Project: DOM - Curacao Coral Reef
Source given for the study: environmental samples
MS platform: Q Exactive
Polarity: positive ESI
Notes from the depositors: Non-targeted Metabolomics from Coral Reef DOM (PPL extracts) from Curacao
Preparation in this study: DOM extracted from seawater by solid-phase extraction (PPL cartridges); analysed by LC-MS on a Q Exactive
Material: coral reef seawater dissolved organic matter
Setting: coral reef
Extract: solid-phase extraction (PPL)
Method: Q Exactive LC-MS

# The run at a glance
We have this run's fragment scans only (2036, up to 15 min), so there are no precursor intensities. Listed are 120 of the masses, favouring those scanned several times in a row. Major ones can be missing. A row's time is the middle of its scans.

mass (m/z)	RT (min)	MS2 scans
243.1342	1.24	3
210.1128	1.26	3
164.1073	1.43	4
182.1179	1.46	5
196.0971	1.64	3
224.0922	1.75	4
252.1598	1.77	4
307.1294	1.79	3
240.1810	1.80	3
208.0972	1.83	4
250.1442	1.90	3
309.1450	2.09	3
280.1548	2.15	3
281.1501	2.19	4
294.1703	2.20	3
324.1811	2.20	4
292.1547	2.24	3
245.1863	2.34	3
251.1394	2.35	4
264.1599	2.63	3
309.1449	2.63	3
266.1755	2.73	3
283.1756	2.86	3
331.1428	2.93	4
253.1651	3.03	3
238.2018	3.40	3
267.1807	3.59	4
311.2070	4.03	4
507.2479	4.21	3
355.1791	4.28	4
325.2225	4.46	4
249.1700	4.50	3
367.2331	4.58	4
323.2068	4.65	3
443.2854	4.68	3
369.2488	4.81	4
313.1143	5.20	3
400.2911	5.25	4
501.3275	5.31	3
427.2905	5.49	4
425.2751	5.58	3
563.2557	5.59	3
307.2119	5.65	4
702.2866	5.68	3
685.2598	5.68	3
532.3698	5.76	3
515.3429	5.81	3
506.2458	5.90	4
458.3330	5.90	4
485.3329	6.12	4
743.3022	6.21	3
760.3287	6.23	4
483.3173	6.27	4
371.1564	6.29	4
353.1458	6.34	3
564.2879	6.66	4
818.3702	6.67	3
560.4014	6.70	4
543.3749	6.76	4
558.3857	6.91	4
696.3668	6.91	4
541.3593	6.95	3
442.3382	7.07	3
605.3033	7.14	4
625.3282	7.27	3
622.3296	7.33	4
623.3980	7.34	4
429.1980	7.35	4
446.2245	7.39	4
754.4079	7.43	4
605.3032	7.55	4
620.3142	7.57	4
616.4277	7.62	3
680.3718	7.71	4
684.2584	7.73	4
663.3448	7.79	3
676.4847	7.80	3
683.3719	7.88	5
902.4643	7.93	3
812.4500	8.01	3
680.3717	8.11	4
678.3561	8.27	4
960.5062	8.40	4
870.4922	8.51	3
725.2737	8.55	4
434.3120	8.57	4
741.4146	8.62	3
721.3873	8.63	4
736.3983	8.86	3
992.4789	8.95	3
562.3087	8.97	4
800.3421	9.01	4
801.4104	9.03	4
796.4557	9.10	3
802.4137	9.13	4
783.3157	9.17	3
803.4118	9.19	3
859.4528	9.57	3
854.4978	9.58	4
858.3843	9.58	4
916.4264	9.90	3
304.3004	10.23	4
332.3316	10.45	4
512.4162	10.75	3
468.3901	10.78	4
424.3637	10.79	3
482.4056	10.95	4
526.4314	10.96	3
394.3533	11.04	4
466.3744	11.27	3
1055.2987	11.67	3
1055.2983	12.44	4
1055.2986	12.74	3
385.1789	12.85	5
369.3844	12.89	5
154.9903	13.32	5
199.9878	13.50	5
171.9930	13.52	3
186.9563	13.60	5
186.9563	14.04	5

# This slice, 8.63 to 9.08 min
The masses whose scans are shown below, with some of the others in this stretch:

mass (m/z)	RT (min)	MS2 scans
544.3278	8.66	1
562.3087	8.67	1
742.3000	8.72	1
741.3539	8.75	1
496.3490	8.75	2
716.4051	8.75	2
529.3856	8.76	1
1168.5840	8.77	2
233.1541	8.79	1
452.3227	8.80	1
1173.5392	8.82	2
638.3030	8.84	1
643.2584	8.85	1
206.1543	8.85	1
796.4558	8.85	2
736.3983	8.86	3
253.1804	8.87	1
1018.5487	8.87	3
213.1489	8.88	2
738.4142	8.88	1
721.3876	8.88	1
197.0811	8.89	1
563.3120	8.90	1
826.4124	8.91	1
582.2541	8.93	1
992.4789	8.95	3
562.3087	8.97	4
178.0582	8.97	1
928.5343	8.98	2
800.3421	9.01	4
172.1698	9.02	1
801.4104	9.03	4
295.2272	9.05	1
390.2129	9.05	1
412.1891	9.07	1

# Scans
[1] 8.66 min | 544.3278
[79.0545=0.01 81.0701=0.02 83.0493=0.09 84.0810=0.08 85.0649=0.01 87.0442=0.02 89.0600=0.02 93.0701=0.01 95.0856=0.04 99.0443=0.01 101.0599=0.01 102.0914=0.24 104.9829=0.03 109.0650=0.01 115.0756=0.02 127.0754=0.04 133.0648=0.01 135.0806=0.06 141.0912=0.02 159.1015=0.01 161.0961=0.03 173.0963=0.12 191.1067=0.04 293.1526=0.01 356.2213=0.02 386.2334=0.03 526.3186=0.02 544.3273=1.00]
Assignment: Composition C31H46NO7+; not identified further. Confidence 0.99.
Peaks:
  m/z 79.0545 C6H7+
  m/z 81.0701 C6H9+
  m/z 83.0493 C5H7O+
  m/z 84.0810 C5H10N+
  m/z 85.0649 C5H9O+
  m/z 87.0442 C4H7O2+
  m/z 93.0701 C7H9+
  m/z 95.0856 C7H11+
  m/z 99.0443 C5H7O2+
  m/z 101.0599 C5H9O2+
  m/z 102.0914 C5H12NO+
  m/z 104.9829 C2HO5+
  m/z 109.0650 C7H9O+
  m/z 115.0756 C6H11O2+
  m/z 127.0754 C7H11O2+
  m/z 133.0648 C9H9O+
  m/z 135.0806 C9H11O+
  m/z 141.0912 C8H13O2+
  m/z 159.1015 C8H15O3+
  m/z 161.0961 C11H13O+
  m/z 173.0963 C12H13O+
  m/z 191.1067 C12H15O2+
  m/z 356.2213 C22H30NO3+ (C9H16O4 lost)
  m/z 386.2334 C23H32NO4+ (C8H14O3 lost)
  m/z 544.3273 precursor

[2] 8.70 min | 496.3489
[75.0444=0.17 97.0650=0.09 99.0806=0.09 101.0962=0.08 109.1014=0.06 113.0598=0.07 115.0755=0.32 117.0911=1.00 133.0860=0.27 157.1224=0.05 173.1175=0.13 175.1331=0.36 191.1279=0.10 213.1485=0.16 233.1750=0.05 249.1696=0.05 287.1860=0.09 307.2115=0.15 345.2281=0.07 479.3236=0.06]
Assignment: C24H50NO9+; most likely C24H46O9 as [M+NH4]+. No structure assigned. Confidence 0.98.
Peaks:
  m/z 75.0444 C3H7O2+
  m/z 97.0650 C6H9O+
  m/z 99.0806 C6H11O+
  m/z 101.0962 C6H13O+
  m/z 109.1014 C8H13+
  m/z 113.0598 C6H9O2+
  m/z 115.0755 C6H11O2+
  m/z 117.0911 C6H13O2+
  m/z 133.0860 C6H13O3+
  m/z 157.1224 C9H17O2+
  m/z 173.1175 C9H17O3+
  m/z 175.1331 C9H19O3+
  m/z 191.1279 C9H19O4+
  m/z 213.1485 C12H21O3+
  m/z 233.1750 C12H25O4+
  m/z 249.1696 C12H25O5+
  m/z 307.2115 C15H31O6+ (C9H19NO3 lost)

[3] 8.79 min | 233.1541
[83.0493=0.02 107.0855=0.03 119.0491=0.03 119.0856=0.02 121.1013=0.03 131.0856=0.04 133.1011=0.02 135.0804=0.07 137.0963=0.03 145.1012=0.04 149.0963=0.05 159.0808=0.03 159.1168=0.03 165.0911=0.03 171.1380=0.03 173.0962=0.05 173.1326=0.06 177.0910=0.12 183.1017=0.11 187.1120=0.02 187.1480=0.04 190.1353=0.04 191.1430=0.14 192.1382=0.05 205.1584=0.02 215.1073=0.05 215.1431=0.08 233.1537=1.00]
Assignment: Composition C15H21O2+; not identified further. Confidence 1.00.
Peaks:
  m/z 83.0493 C5H7O+ (C10H14O lost)
  m/z 107.0855 C8H11+ (C7H10O2 lost)
  m/z 119.0491 C8H7O+ (C7H14O lost)
  m/z 119.0856 C9H11+ (C6H10O2 lost)
  m/z 121.1013 C9H13+ (C6H8O2 lost)
  m/z 131.0856 C10H11+ (C5H10O2 lost)
  m/z 133.1011 C10H13+ (C5H8O2 lost)
  m/z 135.0804 C9H11O+ (C6H10O lost)
  m/z 137.0963 C9H13O+ (C6H8O lost)
  m/z 145.1012 C11H13+ (C4H8O2 lost)
  m/z 149.0963 C10H13O+ (C5H8O lost)
  m/z 159.0808 C11H11O+ (C4H10O lost)
  m/z 159.1168 C12H15+ (C3H6O2 lost)
  m/z 165.0911 C10H13O2+ (C5H8 lost)
  m/z 173.0962 C12H13O+ (C3H8O lost)
  m/z 173.1326 C13H17+ (C2H4O2 lost)
  m/z 177.0910 C11H13O2+ (C4H8 lost)
  m/z 187.1120 C13H15O+ (C2H6O lost)
  m/z 187.1480 C14H19+ (CH2O2 lost)
  m/z 190.1353 C13H18O+•
  m/z 191.1430 C13H19O+ (C2H2O lost)
  m/z 205.1584 C14H21O+ (CO lost)
  m/z 215.1431 C15H19O+ (H2O lost)
  m/z 233.1537 precursor

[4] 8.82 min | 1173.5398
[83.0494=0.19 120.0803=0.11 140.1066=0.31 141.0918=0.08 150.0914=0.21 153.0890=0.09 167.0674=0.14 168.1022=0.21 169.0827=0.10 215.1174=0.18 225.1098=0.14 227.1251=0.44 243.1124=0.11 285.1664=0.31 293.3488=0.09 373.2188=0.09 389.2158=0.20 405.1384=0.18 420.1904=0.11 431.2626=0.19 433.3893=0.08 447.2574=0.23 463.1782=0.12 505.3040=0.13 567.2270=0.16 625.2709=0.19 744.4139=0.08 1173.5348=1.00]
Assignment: Small ions: 168.1022 C9H14NO2+, 150.0914 C9H12NO+, 140.1066 C8H14NO+, 120.0803 C8H10N+, 83.0494 C5H7O+. Commonly read as 120.0803 (phenylalanine immonium), though other structures fit. No confident formula. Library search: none.

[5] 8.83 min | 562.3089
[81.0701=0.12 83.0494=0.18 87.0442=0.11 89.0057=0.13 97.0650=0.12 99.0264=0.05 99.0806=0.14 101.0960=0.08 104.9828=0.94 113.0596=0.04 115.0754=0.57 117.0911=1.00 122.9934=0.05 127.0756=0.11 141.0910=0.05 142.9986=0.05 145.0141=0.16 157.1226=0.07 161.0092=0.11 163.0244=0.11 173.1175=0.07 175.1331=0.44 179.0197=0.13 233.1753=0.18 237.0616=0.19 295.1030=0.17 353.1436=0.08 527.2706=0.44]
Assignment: Tentative composition C24H52NO9S2+. Confidence 0.68.
Peaks:
  m/z 81.0701 C6H9+
  m/z 83.0494 C5H7O+
  m/z 87.0442 C4H7O2+
  m/z 89.0057 C3H5OS+
  m/z 97.0650 C6H9O+
  m/z 99.0264 C5H7S+
  m/z 99.0806 C6H11O+
  m/z 101.0960 C6H13O+
  m/z 113.0596 C6H9O2+
  m/z 115.0754 C6H11O2+
  m/z 117.0911 C6H13O2+
  m/z 127.0756 C7H11O2+
  m/z 141.0910 C8H13O2+
  m/z 157.1226 C9H17O2+
  m/z 161.0092 C6H9OS2+
  m/z 173.1175 C9H17O3+
  m/z 175.1331 C9H19O3+
  m/z 233.1753 C12H25O4+
  m/z 527.2706 C24H47O8S2+ (H2O + NH3 lost)

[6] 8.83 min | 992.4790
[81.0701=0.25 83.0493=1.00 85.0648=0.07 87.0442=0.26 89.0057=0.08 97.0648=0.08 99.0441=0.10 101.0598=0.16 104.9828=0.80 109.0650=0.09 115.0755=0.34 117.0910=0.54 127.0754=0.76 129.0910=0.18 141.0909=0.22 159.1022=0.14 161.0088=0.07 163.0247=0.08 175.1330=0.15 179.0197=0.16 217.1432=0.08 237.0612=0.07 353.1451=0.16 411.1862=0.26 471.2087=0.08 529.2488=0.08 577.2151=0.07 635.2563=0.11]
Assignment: Small ions: 159.1022 C8H15O3+, 141.0909 C8H13O2+, 129.0910 C7H13O2+, 127.0754 C7H11O2+, 117.0910 C6H13O2+, 115.0755 C6H11O2+, 109.0650 C7H9O+, 101.0598 C5H9O2+, 99.0441 C5H7O2+, 97.0648 C6H9O+, 87.0442 C4H7O2+, 85.0648 C5H9O+, 83.0493 C5H7O+, 81.0701 C6H9+. No confident formula. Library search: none.

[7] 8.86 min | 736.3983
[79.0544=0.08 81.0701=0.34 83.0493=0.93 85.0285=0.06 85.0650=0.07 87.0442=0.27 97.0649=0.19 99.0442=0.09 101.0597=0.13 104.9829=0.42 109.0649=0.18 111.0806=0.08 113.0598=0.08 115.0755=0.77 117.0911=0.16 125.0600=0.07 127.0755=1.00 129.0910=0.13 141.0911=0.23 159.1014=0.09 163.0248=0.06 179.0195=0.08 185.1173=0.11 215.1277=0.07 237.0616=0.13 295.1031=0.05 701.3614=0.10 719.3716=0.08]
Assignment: Neutral losses: H2O + NH3 to 701.3614. Small ions: 159.1014 C8H15O3+, 141.0911 C8H13O2+, 129.0910 C7H13O2+, 127.0755 C7H11O2+, 125.0600 C7H9O2+, 117.0911 C6H13O2+, 115.0755 C6H11O2+, 113.0598 C6H9O2+, 111.0806 C7H11O+, 109.0649 C7H9O+, 101.0597 C5H9O2+, 99.0442 C5H7O2+, 97.0649 C6H9O+, 87.0442 C4H7O2+, 85.0650 C5H9O+, 85.0285 C4H5O2+, 83.0493 C5H7O+, 81.0701 C6H9+, 79.0544 C6H7+. No confident formula. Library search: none.

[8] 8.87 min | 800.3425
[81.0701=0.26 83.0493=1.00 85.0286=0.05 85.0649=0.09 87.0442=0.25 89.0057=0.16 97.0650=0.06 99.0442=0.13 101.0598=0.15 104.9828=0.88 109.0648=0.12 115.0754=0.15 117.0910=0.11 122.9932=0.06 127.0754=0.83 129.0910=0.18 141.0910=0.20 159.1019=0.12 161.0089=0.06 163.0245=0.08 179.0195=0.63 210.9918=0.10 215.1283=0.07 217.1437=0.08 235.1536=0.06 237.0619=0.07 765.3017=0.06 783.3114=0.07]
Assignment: Small ions: 159.1019 C8H15O3+, 141.0910 C8H13O2+, 129.0910 C7H13O2+, 127.0754 C7H11O2+, 117.0910 C6H13O2+, 115.0754 C6H11O2+, 109.0648 C7H9O+, 101.0598 C5H9O2+, 99.0442 C5H7O2+, 97.0650 C6H9O+, 87.0442 C4H7O2+, 85.0649 C5H9O+, 85.0286 C4H5O2+, 83.0493 C5H7O+, 81.0701 C6H9+. No confident formula. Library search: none.

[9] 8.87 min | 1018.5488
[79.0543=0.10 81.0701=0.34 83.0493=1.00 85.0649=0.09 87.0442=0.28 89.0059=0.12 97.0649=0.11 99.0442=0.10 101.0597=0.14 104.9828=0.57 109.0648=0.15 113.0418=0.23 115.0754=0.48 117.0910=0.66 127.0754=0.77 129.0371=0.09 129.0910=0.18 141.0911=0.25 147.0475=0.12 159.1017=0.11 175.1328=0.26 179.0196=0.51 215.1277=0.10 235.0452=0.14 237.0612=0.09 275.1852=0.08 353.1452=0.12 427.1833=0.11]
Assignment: Small ions: 159.1017 C8H15O3+, 141.0911 C8H13O2+, 129.0910 C7H13O2+, 127.0754 C7H11O2+, 117.0910 C6H13O2+, 115.0754 C6H11O2+, 109.0648 C7H9O+, 101.0597 C5H9O2+, 99.0442 C5H7O2+, 97.0649 C6H9O+, 87.0442 C4H7O2+, 85.0649 C5H9O+, 83.0493 C5H7O+, 81.0701 C6H9+, 79.0543 C6H7+. No confident formula. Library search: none.

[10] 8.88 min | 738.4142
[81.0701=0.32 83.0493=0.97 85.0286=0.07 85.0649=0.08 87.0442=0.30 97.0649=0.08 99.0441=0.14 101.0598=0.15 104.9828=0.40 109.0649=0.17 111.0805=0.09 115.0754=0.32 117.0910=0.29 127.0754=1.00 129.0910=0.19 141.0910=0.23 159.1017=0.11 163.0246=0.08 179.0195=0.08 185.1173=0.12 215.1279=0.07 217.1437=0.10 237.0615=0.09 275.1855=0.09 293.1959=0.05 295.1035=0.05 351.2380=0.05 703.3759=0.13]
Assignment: Neutral losses: H2O + NH3 to 703.3759. Small ions: 159.1017 C8H15O3+, 141.0910 C8H13O2+, 129.0910 C7H13O2+, 127.0754 C7H11O2+, 117.0910 C6H13O2+, 115.0754 C6H11O2+, 111.0805 C7H11O+, 109.0649 C7H9O+, 101.0598 C5H9O2+, 99.0441 C5H7O2+, 97.0649 C6H9O+, 87.0442 C4H7O2+, 85.0649 C5H9O+, 85.0286 C4H5O2+, 83.0493 C5H7O+, 81.0701 C6H9+. No confident formula. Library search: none.

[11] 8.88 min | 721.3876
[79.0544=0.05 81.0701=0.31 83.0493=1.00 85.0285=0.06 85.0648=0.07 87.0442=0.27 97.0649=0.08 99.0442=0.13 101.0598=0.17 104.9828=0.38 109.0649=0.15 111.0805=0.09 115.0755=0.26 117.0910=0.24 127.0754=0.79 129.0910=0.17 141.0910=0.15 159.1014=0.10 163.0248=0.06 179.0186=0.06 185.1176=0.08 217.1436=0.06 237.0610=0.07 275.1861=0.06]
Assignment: Ranked ion formulas (unconfirmed): C32H65O13S2+, score 0.60. If right, neutral C32H64O13S2, [M+H]+. If C32H65O13S2+: assigned product ions: 217.1436 C11H21O4+, 185.1176 C10H17O3+, 179.0186 C5H7O7+, 159.1014 C8H15O3+, 141.0910 C8H13O2+, 129.0910 C7H13O2+, 127.0754 C7H11O2+, 117.0910 C6H13O2+, 115.0755 C6H11O2+, 111.0805 C7H11O+, 109.0649 C7H9O+, 101.0598 C5H9O2+, 99.0442 C5H7O2+, 97.0649 C6H9O+, 87.0442 C4H7O2+, 85.0648 C5H9O+, 85.0285 C4H5O2+, 83.0493 C5H7O+, 81.0701 C6H9+, 79.0544 C6H7+. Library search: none.

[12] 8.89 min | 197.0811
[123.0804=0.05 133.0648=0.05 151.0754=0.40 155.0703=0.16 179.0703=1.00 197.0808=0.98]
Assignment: Neutral formula C10H12O4 ([M+H]+); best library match Xanthoxylin, SMILES COc1cc(O)c(C(C)=O)c(OC)c1. A positional isomer or stereoisomer could give the same spectrum. Class: Organooxygen compounds.
Peaks:
  m/z 123.0804 C8H11O+ (C2H2O3 lost)
  m/z 133.0648 C9H9O+ (CH2O2 + H2O lost)
  m/z 151.0754 C9H11O2+ (CH2O2 lost)
  m/z 155.0703 C8H11O3+ (C2H2O lost)
  m/z 179.0703 C10H11O3+ (H2O lost)
  m/z 197.0808 precursor

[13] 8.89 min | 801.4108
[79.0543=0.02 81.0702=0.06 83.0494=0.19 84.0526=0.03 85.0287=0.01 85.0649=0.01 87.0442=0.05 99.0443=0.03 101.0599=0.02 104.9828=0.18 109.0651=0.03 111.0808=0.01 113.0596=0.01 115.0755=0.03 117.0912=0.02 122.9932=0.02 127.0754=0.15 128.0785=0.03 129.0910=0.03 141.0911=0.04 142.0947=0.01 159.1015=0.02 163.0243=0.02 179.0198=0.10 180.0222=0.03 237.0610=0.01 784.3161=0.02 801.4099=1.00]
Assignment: Small ions: 159.1015 C8H15O3+, 141.0911 C8H13O2+, 129.0910 C7H13O2+, 127.0754 C7H11O2+, 117.0912 C6H13O2+, 115.0755 C6H11O2+, 113.0596 C6H9O2+, 111.0808 C7H11O+, 109.0651 C7H9O+, 101.0599 C5H9O2+, 99.0443 C5H7O2+, 87.0442 C4H7O2+, 85.0649 C5H9O+, 85.0287 C4H5O2+, 83.0494 C5H7O+, 81.0702 C6H9+, 79.0543 C6H7+. No confident formula. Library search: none.

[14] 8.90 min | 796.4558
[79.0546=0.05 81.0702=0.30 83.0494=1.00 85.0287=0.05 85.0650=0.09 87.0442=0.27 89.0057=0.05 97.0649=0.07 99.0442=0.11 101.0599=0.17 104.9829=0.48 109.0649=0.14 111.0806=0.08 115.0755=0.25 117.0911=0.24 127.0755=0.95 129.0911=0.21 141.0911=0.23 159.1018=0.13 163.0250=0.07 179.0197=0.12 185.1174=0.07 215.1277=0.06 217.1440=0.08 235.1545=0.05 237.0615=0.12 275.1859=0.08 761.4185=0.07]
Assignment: Small ions: 159.1018 C8H15O3+, 141.0911 C8H13O2+, 129.0911 C7H13O2+, 127.0755 C7H11O2+, 117.0911 C6H13O2+, 115.0755 C6H11O2+, 111.0806 C7H11O+, 109.0649 C7H9O+, 101.0599 C5H9O2+, 99.0442 C5H7O2+, 97.0649 C6H9O+, 87.0442 C4H7O2+, 85.0650 C5H9O+, 85.0287 C4H5O2+, 83.0494 C5H7O+, 81.0702 C6H9+. No confident formula. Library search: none.

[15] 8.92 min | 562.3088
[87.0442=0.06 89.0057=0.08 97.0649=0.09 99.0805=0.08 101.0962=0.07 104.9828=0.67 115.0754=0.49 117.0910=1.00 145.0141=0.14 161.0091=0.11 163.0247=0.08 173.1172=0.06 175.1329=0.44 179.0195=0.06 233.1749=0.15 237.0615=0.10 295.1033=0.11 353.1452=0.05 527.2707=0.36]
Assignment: Tentative composition C24H52NO9S2+. Confidence 0.68.
Peaks:
  m/z 87.0442 C4H7O2+
  m/z 89.0057 C3H5OS+
  m/z 97.0649 C6H9O+
  m/z 99.0805 C6H11O+
  m/z 101.0962 C6H13O+
  m/z 115.0754 C6H11O2+
  m/z 117.0910 C6H13O2+
  m/z 173.1172 C9H17O3+
  m/z 175.1329 C9H19O3+
  m/z 233.1749 C12H25O4+
  m/z 527.2707 C24H47O8S2+ (H2O + NH3 lost)

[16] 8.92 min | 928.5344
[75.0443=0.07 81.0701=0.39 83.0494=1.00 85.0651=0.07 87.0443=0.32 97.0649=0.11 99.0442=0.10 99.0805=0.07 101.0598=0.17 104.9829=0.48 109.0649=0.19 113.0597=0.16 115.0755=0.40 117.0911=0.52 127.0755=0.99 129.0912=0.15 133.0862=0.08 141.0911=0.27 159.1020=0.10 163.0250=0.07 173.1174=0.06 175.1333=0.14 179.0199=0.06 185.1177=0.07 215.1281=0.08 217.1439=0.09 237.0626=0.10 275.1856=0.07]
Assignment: Small ions: 173.1174 C9H17O3+, 159.1020 C8H15O3+, 141.0911 C8H13O2+, 133.0862 C6H13O3+, 129.0912 C7H13O2+, 127.0755 C7H11O2+, 117.0911 C6H13O2+, 115.0755 C6H11O2+, 113.0597 C6H9O2+, 109.0649 C7H9O+, 101.0598 C5H9O2+, 99.0805 C6H11O+, 99.0442 C5H7O2+, 97.0649 C6H9O+, 87.0443 C4H7O2+, 85.0651 C5H9O+, 83.0494 C5H7O+, 81.0701 C6H9+, 75.0443 C3H7O2+. No confident formula. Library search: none.

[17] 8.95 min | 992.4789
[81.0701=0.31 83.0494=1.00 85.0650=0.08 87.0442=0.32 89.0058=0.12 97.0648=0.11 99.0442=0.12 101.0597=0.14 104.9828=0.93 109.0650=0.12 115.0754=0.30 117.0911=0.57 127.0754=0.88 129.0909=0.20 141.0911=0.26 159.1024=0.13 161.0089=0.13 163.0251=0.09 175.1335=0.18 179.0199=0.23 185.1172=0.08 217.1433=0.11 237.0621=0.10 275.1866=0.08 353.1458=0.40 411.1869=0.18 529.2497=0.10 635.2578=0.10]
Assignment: Small ions: 141.0911 C8H13O2+, 129.0909 C7H13O2+, 127.0754 C7H11O2+, 117.0911 C6H13O2+, 115.0754 C6H11O2+, 109.0650 C7H9O+, 101.0597 C5H9O2+, 99.0442 C5H7O2+, 97.0648 C6H9O+, 87.0442 C4H7O2+, 85.0650 C5H9O+, 83.0494 C5H7O+, 81.0701 C6H9+. No confident formula. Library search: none.

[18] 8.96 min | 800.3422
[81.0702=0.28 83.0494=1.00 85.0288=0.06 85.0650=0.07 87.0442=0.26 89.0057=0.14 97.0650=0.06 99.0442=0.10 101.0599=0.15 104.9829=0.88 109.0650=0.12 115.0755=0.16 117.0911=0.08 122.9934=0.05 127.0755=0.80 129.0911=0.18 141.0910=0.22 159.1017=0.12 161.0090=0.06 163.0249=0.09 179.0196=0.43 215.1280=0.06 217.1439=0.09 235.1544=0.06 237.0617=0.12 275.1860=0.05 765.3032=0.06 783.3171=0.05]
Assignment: Small ions: 159.1017 C8H15O3+, 141.0910 C8H13O2+, 129.0911 C7H13O2+, 127.0755 C7H11O2+, 117.0911 C6H13O2+, 115.0755 C6H11O2+, 109.0650 C7H9O+, 101.0599 C5H9O2+, 99.0442 C5H7O2+, 97.0650 C6H9O+, 87.0442 C4H7O2+, 85.0650 C5H9O+, 85.0288 C4H5O2+, 83.0494 C5H7O+, 81.0702 C6H9+. No confident formula. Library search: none.

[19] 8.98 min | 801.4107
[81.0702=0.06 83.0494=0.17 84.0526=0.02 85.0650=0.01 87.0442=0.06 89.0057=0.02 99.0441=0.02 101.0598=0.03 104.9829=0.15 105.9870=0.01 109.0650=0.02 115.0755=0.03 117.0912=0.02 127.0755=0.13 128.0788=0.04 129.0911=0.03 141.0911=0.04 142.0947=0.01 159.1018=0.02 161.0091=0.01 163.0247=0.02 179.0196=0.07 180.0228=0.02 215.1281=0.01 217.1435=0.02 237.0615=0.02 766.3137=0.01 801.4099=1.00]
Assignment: Small ions: 159.1018 C8H15O3+, 141.0911 C8H13O2+, 129.0911 C7H13O2+, 127.0755 C7H11O2+, 117.0912 C6H13O2+, 115.0755 C6H11O2+, 109.0650 C7H9O+, 101.0598 C5H9O2+, 99.0441 C5H7O2+, 87.0442 C4H7O2+, 85.0650 C5H9O+, 83.0494 C5H7O+, 81.0702 C6H9+. No confident formula. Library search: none.

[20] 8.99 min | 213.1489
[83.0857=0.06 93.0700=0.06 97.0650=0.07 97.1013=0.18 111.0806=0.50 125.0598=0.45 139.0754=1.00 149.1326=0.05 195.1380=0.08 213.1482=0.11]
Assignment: Composition C12H21O3+; not identified further. Confidence 1.00.
Peaks:
  m/z 83.0857 C6H11+ (C6H10O3 lost)
  m/z 93.0700 C7H9+ (C5H12O3 lost)
  m/z 97.0650 C6H9O+ (C6H12O2 lost)
  m/z 97.1013 C7H13+ (C5H8O3 lost)
  m/z 111.0806 C7H11O+ (C5H10O2 lost)
  m/z 125.0598 C7H9O2+ (C5H12O lost)
  m/z 139.0754 C8H11O2+ (C4H10O lost)
  m/z 149.1326 C11H17+ (CH2O2 + H2O lost)
  m/z 195.1380 C12H19O2+ (H2O lost)
  m/z 213.1482 precursor

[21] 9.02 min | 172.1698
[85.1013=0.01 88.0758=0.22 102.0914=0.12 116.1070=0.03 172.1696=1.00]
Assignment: C10H22NO+; most likely C10H21NO as [M+H]+. No structure assigned. Confidence 1.00.
Peaks:
  m/z 85.1013 C6H13+ (C4H9NO lost)
  m/z 88.0758 C4H10NO+ (C6H12 lost)
  m/z 102.0914 C5H12NO+ (C5H10 lost)
  m/z 116.1070 C6H14NO+ (C4H8 lost)
  m/z 172.1696 precursor
Possible structures for C10H21NO [M+H]+ (probability):
  Decanamide, CCCCCCCCCC(N)=O 0.20
  something else 0.80

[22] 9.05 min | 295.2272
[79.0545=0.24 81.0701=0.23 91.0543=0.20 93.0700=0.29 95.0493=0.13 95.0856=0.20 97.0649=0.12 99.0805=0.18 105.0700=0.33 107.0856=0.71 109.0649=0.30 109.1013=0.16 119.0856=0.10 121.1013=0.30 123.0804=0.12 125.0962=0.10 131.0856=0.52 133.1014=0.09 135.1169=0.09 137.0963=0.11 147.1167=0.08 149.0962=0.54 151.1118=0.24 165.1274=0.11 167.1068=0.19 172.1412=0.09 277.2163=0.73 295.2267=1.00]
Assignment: Composition C18H31O3+; not identified further. Confidence 1.00.
Peaks:
  m/z 79.0545 C6H7+
  m/z 81.0701 C6H9+
  m/z 91.0543 C7H7+
  m/z 93.0700 C7H9+
  m/z 95.0493 C6H7O+
  m/z 95.0856 C7H11+
  m/z 97.0649 C6H9O+ (C12H22O2 lost)
  m/z 99.0805 C6H11O+ (C12H20O2 lost)
  m/z 105.0700 C8H9+ (C10H22O3 lost)
  m/z 107.0856 C8H11+ (C10H20O3 lost)
  m/z 109.0649 C7H9O+ (C11H22O2 lost)
  m/z 109.1013 C8H13+ (C10H18O3 lost)
  m/z 119.0856 C9H11+ (C9H20O3 lost)
  m/z 121.1013 C9H13+ (C9H18O3 lost)
  m/z 123.0804 C8H11O+ (C10H20O2 lost)
  m/z 125.0962 C8H13O+ (C10H18O2 lost)
  m/z 131.0856 C10H11+
  m/z 133.1014 C10H13+ (C8H18O3 lost)
  m/z 135.1169 C10H15+ (C8H16O3 lost)
  m/z 137.0963 C9H13O+ (C9H18O2 lost)
  m/z 147.1167 C11H15+ (C7H16O3 lost)
  m/z 149.0962 C10H13O+ (C8H18O2 lost)
  m/z 151.1118 C10H15O+ (C8H16O2 lost)
  m/z 165.1274 C11H17O+ (C7H14O2 lost)
  m/z 167.1068 C10H15O2+ (C8H16O lost)
  m/z 277.2163 C18H29O2+ (H2O lost)
  m/z 295.2267 precursor

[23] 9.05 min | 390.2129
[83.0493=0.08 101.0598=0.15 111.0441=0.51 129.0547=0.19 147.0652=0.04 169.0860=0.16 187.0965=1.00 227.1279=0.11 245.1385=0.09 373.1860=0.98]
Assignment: Composition C18H32NO8+; not identified further. Confidence 1.00. Likely class: Carboxylic acids and derivatives.
Peaks:
  m/z 83.0493 C5H7O+
  m/z 101.0598 C5H9O2+
  m/z 111.0441 C6H7O2+
  m/z 129.0547 C6H9O3+
  m/z 147.0652 C6H11O4+
  m/z 169.0860 C9H13O3+
  m/z 187.0965 C9H15O4+
  m/z 227.1279 C12H19O4+ (C6H13NO4 lost)
  m/z 245.1385 C12H21O5+ (C6H11NO3 lost)
  m/z 373.1860 C18H29O8+ (NH3 lost)

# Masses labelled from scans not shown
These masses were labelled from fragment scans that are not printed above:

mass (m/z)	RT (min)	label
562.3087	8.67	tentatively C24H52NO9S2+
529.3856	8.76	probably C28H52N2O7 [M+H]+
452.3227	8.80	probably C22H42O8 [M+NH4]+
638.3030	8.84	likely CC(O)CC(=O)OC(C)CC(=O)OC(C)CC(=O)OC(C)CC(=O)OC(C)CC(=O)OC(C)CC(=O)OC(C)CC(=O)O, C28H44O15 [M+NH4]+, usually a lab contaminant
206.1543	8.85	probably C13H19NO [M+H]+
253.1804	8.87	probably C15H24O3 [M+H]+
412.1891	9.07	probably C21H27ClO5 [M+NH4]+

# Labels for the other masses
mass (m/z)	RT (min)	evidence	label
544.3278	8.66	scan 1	C31H46NO7+
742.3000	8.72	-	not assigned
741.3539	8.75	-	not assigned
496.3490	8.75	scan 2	probably C24H46O9 [M+NH4]+
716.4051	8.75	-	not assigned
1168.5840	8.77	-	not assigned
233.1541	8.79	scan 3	C15H21O2+
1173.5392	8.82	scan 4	not assigned
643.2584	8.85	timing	probably [M+Na]+ of the molecule that gives 638.3030 (C28H44O15), usually a lab contaminant
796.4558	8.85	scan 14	not assigned
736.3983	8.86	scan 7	not assigned
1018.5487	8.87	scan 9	not assigned
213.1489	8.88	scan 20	C12H21O3+
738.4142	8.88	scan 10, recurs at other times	not assigned (perhaps background, or a peak's tail)
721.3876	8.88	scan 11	not assigned
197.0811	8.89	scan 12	putatively Xanthoxylin, C10H12O4 [M+H]+
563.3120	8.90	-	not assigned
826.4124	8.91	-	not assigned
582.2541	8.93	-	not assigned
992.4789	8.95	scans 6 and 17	not assigned
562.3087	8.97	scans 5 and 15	tentatively C24H52NO9S2+
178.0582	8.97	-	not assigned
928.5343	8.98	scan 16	not assigned
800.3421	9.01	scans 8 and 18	not assigned
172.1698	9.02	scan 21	probably C10H21NO [M+H]+
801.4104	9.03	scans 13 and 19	not assigned
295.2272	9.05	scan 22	C18H31O3+
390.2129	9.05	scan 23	C18H32NO8+

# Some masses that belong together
- At 8.84 min, 2 masses probably come from one molecule, likely CC(O)CC(=O)OC(C)CC(=O)OC(C)CC(=O)OC(C)CC(=O)OC(C)CC(=O)OC(C)CC(=O)OC(C)CC(=O)O (C28H44O15), usually a lab contaminant: 638.3030 [M+NH4]+ and 643.2584 [M+Na]+.